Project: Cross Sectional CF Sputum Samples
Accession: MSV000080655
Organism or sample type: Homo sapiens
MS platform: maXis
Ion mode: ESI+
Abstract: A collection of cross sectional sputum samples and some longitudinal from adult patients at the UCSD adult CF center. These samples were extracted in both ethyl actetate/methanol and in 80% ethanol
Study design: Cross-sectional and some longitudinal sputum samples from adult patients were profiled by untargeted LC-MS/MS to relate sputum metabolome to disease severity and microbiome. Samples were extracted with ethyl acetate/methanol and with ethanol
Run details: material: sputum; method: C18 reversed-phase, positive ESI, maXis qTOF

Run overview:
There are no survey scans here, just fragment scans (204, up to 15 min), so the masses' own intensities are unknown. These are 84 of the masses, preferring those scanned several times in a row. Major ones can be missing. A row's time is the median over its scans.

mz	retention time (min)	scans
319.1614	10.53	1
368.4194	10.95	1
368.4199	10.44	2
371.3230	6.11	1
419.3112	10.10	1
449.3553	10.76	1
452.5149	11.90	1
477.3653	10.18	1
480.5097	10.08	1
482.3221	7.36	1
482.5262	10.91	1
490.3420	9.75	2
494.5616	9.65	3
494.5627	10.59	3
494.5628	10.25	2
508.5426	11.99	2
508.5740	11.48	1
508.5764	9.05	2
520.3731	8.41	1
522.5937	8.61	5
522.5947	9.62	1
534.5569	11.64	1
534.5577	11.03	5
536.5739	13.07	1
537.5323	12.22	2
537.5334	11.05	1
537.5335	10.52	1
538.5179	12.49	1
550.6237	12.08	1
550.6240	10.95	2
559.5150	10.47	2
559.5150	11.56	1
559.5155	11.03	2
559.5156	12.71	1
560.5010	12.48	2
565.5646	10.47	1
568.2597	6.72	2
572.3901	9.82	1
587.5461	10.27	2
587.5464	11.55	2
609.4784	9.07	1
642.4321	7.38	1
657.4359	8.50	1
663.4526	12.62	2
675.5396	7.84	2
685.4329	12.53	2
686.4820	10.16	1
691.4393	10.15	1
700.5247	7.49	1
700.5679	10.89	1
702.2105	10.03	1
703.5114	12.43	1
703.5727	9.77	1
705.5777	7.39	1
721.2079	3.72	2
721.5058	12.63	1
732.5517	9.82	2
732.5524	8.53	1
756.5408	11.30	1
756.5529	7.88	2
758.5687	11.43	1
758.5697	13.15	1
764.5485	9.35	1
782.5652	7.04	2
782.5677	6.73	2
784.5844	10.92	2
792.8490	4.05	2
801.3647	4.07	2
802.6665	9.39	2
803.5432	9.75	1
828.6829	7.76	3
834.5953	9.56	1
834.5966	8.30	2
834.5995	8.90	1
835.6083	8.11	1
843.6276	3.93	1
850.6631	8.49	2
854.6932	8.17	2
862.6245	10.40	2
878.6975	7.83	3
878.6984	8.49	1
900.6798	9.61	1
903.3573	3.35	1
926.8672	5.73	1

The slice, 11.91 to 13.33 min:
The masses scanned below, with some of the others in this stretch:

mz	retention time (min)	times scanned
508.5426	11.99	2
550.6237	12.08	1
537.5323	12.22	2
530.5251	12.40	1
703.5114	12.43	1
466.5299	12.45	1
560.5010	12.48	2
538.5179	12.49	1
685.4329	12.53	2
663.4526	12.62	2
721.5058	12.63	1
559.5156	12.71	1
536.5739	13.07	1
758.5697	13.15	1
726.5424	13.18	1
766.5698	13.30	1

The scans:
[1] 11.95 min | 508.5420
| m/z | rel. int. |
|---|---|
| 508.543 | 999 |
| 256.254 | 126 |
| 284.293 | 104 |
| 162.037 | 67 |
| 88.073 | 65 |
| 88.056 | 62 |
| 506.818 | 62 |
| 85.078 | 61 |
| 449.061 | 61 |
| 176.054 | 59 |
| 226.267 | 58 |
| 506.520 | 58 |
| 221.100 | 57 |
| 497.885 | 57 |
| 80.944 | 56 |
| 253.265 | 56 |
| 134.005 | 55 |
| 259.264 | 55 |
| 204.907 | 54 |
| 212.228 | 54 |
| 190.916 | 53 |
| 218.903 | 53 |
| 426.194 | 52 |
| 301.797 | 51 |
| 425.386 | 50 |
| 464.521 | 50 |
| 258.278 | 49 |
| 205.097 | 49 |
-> Ion formula probably C34H70NO+. A better scan would help confirm this.

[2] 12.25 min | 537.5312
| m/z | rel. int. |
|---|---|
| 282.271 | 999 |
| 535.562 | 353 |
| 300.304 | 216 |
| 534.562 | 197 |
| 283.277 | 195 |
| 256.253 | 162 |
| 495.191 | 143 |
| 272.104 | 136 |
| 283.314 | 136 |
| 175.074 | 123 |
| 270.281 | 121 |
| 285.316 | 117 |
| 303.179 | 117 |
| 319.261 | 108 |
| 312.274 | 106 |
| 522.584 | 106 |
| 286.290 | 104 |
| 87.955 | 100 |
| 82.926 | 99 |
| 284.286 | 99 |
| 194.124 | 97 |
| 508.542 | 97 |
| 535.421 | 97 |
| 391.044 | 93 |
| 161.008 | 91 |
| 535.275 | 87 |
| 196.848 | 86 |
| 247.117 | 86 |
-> Ion formula probably C34H69N2O2+. A better scan would help confirm this. Much of the strong signal is not assigned to this ion.

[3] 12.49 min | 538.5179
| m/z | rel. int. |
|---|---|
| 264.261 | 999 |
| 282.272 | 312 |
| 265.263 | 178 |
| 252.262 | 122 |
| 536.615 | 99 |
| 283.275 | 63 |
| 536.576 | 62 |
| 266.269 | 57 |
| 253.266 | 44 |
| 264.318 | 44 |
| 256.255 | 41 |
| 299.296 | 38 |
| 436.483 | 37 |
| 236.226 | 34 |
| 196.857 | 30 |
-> Ion formula C34H68NO3+; adduct and structure open. A better scan would help confirm this. Much of the strong signal is not assigned to this ion.

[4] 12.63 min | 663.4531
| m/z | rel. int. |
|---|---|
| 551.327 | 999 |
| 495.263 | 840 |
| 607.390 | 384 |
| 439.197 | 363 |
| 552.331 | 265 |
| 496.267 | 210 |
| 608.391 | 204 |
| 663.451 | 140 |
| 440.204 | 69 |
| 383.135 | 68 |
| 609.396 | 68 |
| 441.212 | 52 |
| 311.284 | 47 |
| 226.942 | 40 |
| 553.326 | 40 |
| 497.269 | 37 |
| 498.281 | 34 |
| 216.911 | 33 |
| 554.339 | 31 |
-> [M+H]+, C42H63O4P, CC(C)(C)c1ccc(OP(=O)(Oc2ccc(C(C)(C)C)cc2C(C)(C)C)Oc2ccc(C(C)(C)C)cc2C(C)(C)C)c(C(C)(C)C)c1, Tris(2,4-di-tert-butylphenyl)phosphate [level 2] Regioisomers cannot be ruled out by MS2. Class: Organic acids and derivatives > Organic phosphoric acids and derivatives.
Annotated peaks:
- 495.263 C30H40O4P+
- 551.327 C34H48O4P+
- 607.390 C38H56O4P+
- 663.451 precursor

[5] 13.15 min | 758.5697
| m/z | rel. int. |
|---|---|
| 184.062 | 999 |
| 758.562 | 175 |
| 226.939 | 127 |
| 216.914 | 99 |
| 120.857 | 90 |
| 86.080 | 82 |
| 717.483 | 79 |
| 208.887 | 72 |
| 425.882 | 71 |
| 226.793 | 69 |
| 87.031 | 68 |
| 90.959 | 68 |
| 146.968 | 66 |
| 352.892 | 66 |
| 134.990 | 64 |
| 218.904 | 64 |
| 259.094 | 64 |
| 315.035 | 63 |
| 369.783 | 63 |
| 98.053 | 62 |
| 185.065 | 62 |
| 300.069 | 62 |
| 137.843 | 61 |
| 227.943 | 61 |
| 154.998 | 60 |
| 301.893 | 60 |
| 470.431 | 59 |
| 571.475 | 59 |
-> Ion formula probably C42H81NO8P+. (p = 0.66).
Annotated peaks:
- 90.959 CO3P+
- 184.062 C8H10NO4+
- 259.094 C8H20O7P+
- 758.562 precursor

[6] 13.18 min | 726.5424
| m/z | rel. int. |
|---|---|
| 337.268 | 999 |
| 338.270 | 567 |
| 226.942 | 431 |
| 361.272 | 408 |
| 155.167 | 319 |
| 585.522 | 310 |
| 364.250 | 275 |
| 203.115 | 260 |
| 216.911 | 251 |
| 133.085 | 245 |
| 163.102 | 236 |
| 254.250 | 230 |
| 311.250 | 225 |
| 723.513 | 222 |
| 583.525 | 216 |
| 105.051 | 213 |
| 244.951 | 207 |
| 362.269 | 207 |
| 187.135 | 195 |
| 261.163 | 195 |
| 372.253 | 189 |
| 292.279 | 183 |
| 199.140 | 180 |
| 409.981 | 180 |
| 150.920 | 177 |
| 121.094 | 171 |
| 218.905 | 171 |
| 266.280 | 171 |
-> Ion formula probably C41H77NO7P+.

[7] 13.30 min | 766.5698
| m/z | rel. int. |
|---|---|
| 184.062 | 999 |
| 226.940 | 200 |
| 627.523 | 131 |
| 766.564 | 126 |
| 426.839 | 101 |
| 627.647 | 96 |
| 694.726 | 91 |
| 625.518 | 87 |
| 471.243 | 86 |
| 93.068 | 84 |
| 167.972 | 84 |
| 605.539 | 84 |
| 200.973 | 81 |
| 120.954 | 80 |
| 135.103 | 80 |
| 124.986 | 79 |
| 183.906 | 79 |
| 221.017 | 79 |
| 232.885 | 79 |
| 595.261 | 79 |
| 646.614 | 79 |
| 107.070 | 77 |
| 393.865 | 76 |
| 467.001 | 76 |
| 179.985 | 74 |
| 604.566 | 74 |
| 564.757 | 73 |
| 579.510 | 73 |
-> Ion formula probably C44H81NO7P+. A better scan would help confirm this. Much of the strong signal is not assigned to this ion.

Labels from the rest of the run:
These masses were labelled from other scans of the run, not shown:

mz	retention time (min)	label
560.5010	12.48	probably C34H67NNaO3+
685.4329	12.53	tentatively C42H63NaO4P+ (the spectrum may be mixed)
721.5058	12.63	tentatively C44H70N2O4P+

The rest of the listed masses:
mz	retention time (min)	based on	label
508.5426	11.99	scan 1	tentatively C34H70NO+
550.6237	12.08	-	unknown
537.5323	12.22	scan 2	tentatively C34H69N2O2+ (the spectrum may be mixed)
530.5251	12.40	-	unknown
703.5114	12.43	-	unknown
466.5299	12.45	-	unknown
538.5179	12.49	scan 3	probably C34H68NO3+ (the spectrum may be mixed)
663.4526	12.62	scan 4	putatively Tris(2,4-di-tert-butylphenyl)phosphate, C42H63O4P [M+H]+, usually a lab contaminant
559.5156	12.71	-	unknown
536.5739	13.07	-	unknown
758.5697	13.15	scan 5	tentatively C42H81NO8P+
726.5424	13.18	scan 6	tentatively C41H77NO7P+
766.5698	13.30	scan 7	tentatively C44H81NO7P+ (the spectrum may be mixed)